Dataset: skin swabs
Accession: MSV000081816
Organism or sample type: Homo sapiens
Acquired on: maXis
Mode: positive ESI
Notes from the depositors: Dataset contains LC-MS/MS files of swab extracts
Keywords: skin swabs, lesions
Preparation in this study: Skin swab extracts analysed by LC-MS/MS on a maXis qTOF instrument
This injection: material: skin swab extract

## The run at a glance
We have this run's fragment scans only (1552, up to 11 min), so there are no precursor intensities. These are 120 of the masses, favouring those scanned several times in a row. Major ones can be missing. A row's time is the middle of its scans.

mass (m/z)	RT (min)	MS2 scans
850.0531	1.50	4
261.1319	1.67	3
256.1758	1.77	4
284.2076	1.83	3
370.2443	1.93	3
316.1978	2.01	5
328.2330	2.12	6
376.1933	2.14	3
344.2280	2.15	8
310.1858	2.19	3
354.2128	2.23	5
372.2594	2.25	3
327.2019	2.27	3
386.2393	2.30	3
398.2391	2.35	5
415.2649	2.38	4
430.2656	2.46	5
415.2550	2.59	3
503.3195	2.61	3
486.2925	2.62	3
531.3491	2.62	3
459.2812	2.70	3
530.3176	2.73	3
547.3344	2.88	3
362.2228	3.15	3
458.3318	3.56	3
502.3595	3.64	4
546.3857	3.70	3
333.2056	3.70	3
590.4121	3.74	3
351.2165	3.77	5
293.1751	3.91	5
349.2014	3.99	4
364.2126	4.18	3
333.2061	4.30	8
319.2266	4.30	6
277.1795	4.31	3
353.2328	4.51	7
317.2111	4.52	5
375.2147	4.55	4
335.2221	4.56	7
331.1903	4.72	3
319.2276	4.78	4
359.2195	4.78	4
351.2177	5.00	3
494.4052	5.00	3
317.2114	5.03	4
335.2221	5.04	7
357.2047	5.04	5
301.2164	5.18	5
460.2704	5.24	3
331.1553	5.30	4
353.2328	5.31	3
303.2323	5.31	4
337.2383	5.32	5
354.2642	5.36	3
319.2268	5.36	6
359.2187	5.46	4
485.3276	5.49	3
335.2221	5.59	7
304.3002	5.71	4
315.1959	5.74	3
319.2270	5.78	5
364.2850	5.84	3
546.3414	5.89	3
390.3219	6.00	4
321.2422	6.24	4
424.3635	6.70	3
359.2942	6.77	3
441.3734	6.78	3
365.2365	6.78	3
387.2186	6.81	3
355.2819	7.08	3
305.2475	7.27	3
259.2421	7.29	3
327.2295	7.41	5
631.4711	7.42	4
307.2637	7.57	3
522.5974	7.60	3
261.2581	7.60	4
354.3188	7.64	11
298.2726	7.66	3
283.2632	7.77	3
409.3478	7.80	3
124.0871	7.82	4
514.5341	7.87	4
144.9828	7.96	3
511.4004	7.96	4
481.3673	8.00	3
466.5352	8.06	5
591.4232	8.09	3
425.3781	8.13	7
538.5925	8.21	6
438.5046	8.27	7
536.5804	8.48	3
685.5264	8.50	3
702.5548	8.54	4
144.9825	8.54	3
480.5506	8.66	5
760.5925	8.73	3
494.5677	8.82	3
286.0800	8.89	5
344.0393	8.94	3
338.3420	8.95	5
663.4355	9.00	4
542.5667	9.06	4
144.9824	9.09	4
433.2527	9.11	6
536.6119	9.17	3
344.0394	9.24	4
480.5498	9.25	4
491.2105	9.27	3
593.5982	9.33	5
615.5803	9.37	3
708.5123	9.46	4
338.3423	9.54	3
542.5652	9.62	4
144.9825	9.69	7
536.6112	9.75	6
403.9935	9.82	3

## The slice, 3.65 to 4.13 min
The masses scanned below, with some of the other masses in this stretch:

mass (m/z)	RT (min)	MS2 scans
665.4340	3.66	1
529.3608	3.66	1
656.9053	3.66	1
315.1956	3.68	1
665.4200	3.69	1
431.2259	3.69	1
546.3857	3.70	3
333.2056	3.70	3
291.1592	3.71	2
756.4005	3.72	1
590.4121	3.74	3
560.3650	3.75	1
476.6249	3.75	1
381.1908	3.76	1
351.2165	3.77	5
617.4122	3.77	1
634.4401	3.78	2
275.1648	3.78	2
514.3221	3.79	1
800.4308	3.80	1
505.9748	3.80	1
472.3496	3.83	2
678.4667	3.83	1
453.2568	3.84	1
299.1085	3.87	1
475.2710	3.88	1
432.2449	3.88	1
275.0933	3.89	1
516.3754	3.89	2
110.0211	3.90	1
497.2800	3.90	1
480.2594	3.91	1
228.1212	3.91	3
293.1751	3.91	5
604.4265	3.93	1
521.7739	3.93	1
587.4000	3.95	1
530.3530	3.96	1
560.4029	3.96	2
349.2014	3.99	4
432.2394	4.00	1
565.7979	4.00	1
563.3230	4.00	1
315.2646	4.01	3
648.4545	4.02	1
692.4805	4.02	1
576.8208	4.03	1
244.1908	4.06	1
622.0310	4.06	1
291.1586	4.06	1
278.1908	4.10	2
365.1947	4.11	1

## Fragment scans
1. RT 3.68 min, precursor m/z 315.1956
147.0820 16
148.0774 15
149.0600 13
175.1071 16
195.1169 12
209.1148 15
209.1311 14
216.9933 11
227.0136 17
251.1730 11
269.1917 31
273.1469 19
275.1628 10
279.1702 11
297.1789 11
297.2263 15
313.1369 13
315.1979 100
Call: Ion formula probably C20H27O3+.
Peak formulas, by exact mass: 147.0820 = C10H11O+; 149.0600 = C9H9O2+; 195.1169 = C15H15+; 209.1148 = C12H17O3+; 209.1311 = C16H17+; 269.1917 = C19H25O+ loss of CH2O2; 273.1469 = C17H21O3+ loss of C3H6; 275.1628 = C17H23O3+ loss of C3H4; 315.1979 = precursor

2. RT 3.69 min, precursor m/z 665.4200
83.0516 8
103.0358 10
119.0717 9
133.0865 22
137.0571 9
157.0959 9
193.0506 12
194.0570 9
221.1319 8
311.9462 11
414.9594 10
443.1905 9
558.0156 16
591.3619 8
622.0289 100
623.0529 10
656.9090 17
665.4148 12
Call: Ion formula probably C32H61N2O12+. This ion alone may not settle the call. Much of the strong signal is not assigned to this ion.

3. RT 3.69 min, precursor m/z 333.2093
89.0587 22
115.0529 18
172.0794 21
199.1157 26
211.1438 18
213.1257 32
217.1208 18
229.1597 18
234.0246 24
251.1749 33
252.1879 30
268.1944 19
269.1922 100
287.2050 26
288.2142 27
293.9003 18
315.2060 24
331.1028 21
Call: Ion formula probably C20H29O4+. A better scan would help confirm this.

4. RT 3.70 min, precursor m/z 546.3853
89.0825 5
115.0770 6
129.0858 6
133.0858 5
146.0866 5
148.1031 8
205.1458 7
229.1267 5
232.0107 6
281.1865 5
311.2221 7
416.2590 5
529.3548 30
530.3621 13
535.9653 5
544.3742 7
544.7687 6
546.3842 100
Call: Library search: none. No confident formula. Losses from the precursor: NH3 to 529.3548. Fragments with one fitting formula: 115.0770 C6H11O2+.

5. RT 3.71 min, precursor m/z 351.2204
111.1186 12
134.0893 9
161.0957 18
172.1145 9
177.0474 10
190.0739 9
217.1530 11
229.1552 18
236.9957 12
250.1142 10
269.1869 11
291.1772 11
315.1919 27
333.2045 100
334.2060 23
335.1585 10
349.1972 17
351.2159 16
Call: Ion formula probably C20H31O5+. A better scan would help confirm this.
Peak formulas, by exact mass: 161.0957 = C11H13O+; 269.1869 = C19H25O+; 315.1919 = C20H27O3+ loss of 2 H2O; 333.2045 = C20H29O4+ loss of H2O; 351.2159 = precursor

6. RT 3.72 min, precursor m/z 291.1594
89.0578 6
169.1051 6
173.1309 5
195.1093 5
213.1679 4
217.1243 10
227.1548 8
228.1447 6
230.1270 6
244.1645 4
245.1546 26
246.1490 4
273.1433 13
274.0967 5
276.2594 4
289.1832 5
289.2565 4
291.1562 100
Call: Ion formula probably C17H23O4+.

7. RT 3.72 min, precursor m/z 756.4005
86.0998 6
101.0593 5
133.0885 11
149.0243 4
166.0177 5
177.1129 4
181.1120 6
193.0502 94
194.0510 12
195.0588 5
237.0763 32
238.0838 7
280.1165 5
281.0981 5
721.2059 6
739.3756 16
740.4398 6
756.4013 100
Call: Ion formula probably C34H62NO17+. A better scan would help confirm this.
Peak formulas, by exact mass: 101.0593 = C5H9O2+; 149.0243 = C8H5O3+; 177.1129 = C8H17O4+; 193.0502 = C10H9O4+; 237.0763 = C12H13O5+; 280.1165 = C14H18NO5+; 281.0981 = C21H13O+; 739.3756 = C34H59O17+ loss of NH3; 756.4013 = precursor

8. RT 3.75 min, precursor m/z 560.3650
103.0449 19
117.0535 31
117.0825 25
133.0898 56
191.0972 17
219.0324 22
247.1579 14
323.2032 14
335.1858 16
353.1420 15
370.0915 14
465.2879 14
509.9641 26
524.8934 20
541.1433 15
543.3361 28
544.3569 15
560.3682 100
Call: Ion formula probably C25H54NO12+.

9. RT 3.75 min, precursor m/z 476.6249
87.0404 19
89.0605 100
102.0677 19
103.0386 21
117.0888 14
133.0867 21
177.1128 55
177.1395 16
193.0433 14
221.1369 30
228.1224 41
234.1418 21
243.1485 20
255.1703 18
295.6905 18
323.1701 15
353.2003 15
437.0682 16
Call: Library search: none. No confident formula. Fragments with one fitting formula: 103.0386 C4H7O3+, 89.0605 C4H9O2+. Possible markers: 89.0605 (polyethylene glycol unit).

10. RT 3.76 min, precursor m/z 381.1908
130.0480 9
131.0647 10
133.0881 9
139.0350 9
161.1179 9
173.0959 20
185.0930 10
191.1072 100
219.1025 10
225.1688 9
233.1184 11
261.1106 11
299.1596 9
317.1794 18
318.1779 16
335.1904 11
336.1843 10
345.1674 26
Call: Ion formula probably C20H29O7+.
Peak formulas, by exact mass: 161.1179 = C8H17O3+; 173.0959 = C12H13O+; 191.1072 = C12H15O2+; 219.1025 = C13H15O3+; 233.1184 = C14H17O3+; 261.1106 = C15H17O4+; 345.1674 = C20H25O5+ loss of 2 H2O

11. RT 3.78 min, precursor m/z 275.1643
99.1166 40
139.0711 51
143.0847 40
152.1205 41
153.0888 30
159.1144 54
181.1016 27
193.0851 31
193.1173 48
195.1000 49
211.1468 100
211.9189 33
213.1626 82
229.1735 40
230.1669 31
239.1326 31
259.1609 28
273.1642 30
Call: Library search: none. No confident formula. Losses from the precursor: CH2O2 + H2O to 211.1468. Fragments with one fitting formula: 99.1166 C7H15+.

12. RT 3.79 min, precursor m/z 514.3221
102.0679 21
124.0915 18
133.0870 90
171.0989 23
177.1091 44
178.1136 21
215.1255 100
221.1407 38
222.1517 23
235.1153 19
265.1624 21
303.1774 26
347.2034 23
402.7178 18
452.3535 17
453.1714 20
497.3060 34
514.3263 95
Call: Ion formula probably C23H48NO11+. A better scan would help confirm this.

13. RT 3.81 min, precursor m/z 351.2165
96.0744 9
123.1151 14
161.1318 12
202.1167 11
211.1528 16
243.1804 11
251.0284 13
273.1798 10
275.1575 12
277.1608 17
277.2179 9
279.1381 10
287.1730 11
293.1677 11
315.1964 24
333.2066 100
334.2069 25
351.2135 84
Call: Ion formula probably C20H31O5+.
Peak formulas, by exact mass: 123.1151 = C9H15+; 161.1318 = C12H17+; 277.2179 = C18H29O2+ loss of C2H2O3; 315.1964 = C20H27O3+ loss of 2 H2O; 333.2066 = C20H29O4+ loss of H2O; 351.2135 = precursor

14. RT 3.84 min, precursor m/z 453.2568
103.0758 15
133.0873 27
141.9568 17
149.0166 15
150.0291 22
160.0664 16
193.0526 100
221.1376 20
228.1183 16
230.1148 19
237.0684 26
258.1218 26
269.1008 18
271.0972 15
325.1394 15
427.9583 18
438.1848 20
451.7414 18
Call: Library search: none. No confident formula.

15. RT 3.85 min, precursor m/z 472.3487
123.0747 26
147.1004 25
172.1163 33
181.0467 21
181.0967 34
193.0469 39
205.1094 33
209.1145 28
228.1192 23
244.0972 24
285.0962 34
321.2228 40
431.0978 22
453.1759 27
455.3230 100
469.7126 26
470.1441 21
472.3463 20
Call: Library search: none. No confident formula. Losses from the precursor: NH3 to 455.3230.

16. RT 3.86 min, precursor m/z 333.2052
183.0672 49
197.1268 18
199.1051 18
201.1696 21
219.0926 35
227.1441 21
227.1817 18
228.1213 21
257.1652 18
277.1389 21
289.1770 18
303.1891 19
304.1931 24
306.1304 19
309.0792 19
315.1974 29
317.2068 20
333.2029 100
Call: Ion formula probably C20H29O4+. Much of the strong signal is not assigned to this ion.

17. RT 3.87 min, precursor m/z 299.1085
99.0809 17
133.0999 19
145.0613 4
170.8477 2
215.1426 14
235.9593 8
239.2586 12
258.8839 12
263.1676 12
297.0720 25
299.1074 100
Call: The ion is C12H20NaO7+. This ion alone may not settle the call.

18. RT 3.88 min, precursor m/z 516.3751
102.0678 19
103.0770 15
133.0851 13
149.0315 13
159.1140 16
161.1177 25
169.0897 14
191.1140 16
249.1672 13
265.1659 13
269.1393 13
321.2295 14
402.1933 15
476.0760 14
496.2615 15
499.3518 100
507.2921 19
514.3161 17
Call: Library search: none. Formula candidates: C30H50N3O4+ 0.14. Losses from the precursor: NH3 to 499.3518. Fragments with one fitting formula: 103.0770 C5H11O2+.

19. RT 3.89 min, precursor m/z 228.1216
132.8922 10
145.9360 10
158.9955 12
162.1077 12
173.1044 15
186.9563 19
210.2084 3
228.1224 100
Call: The ion is C9H19NNaO4+. This ion alone may not settle the call.

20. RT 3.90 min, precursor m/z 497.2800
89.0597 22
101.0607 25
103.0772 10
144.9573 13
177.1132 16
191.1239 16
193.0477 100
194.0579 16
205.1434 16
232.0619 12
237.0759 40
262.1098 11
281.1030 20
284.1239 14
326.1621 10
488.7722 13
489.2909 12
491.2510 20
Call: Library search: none. No confident formula. Fragments with one fitting formula: 89.0597 C4H9O2+. Possible markers: 89.0597 (polyethylene glycol unit).

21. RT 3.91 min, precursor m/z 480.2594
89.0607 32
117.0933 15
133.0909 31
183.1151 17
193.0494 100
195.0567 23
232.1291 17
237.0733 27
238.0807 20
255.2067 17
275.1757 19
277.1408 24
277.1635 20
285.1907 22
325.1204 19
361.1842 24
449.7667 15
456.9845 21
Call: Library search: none. No confident formula. Fragments with one fitting formula: 89.0607 C4H9O2+. Possible markers: 89.0607 (polyethylene glycol unit).

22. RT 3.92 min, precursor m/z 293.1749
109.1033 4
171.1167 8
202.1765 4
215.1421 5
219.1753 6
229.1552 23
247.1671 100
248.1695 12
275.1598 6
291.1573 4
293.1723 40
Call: Ion C17H25O4+, likely [M+H]+ of C17H24O4; structure open.
Peak formulas, by exact mass: 171.1167 = C13H15+; 215.1421 = C15H19O+ loss of C2H6O3; 219.1753 = C15H23O+ loss of C2H2O3; 247.1671 = C16H23O2+ loss of CH2O2; 293.1723 = precursor

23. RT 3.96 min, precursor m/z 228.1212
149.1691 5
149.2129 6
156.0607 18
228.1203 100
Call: The ion is C9H19NNaO4+. This ion alone may not settle the call.

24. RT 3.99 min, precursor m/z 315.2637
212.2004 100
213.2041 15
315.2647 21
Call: Ion formula probably C17H35N2O3+.
Structure candidates for C17H34N2O3 [M+H]+, most likely first: 2-[3-(decanoylamino)propyl-dimethylazaniumyl]acetate, CCCCCCCCCC(=O)NCCC[N+](C)(C)CC(=O)[O-], p=28%; not listed, p=72%
Peak formulas, by exact mass: 212.2004 = C13H26NO+; 315.2647 = precursor

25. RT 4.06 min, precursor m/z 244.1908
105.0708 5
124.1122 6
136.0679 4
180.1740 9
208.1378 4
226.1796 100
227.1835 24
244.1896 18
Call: Ion C13H26NO3+, likely [M+H]+ of C13H25NO3; structure open.
Peak formulas, by exact mass: 105.0708 = C8H9+; 124.1122 = C8H14N+; 180.1740 = C12H22N+ loss of CH2O2 + H2O; 226.1796 = C13H24NO2+ loss of H2O; 244.1896 = precursor

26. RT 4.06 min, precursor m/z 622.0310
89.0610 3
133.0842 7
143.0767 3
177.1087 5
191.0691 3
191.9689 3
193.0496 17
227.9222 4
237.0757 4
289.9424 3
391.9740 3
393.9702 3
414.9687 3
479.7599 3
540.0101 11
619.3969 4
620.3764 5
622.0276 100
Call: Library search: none. No confident formula. Fragments with one fitting formula: 89.0610 C4H9O2+. Possible markers: 89.0610 (polyethylene glycol unit).

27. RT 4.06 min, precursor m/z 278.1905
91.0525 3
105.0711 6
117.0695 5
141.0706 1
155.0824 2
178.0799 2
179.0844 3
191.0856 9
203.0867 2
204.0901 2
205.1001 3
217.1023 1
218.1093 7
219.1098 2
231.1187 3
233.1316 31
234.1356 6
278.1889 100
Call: The ion is C20H24N+.
Peak formulas, by exact mass: 91.0525 = C7H7+; 105.0711 = C8H9+; 117.0695 = C9H9+; 141.0706 = C11H9+; 179.0844 = C14H11+ loss of C6H13N; 191.0856 = C15H11+ loss of C5H13N; 205.1001 = C16H13+ loss of C4H11N; 233.1316 = C18H17+ loss of C2H7N; 278.1889 = precursor

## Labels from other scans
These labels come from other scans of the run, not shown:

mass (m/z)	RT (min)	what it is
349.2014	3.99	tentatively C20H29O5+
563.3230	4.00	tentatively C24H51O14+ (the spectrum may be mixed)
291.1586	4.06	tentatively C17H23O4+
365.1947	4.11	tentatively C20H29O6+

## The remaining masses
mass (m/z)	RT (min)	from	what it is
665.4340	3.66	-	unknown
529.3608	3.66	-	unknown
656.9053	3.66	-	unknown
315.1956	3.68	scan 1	tentatively C20H27O3+
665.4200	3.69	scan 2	tentatively C32H61N2O12+ (the spectrum may be mixed)
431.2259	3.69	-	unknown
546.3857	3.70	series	likely an ethoxylated polymer, one of a series 44.026 Da apart in neutral mass
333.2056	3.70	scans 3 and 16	tentatively C20H29O4+
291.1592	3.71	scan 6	tentatively C17H23O4+
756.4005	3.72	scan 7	tentatively C34H62NO17+
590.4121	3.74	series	likely an ethoxylated polymer, one of a series 44.026 Da apart in neutral mass
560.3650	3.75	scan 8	tentatively C25H54NO12+
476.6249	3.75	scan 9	unknown
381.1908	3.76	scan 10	tentatively C20H29O7+
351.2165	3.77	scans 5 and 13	tentatively C20H31O5+
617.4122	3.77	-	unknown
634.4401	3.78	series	likely an ethoxylated polymer, one of a series 44.026 Da apart in neutral mass
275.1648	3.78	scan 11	unknown
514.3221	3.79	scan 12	tentatively C23H48NO11+
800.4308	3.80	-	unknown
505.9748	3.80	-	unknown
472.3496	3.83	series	likely an ethoxylated polymer, one of a series 44.026 Da apart in neutral mass
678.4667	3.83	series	likely an ethoxylated polymer, one of a series 44.026 Da apart in neutral mass
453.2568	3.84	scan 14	unknown
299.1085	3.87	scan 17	probably C12H20NaO7+
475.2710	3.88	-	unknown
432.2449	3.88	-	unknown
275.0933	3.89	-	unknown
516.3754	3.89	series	likely an ethoxylated polymer, one of a series 44.026 Da apart in neutral mass
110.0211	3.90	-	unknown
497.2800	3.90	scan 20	unknown
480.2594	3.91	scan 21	unknown
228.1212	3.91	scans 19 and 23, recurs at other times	probably C9H19NNaO4+ (perhaps background, or a peak's tail)
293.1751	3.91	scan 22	probably C17H24O4 [M+H]+
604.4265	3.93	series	likely an ethoxylated polymer, one of a series 44.026 Da apart in neutral mass
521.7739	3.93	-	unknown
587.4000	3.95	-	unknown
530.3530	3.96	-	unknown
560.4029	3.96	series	likely an ethoxylated polymer, one of a series 44.026 Da apart in neutral mass
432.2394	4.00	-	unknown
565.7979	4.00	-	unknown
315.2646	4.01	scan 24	tentatively C17H35N2O3+
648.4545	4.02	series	likely an ethoxylated polymer, one of a series 44.026 Da apart in neutral mass
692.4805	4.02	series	likely an ethoxylated polymer, one of a series 44.026 Da apart in neutral mass
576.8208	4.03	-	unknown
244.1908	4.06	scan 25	probably C13H25NO3 [M+H]+
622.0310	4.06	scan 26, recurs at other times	unknown (perhaps background, or a peak's tail)
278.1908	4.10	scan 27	C20H24N+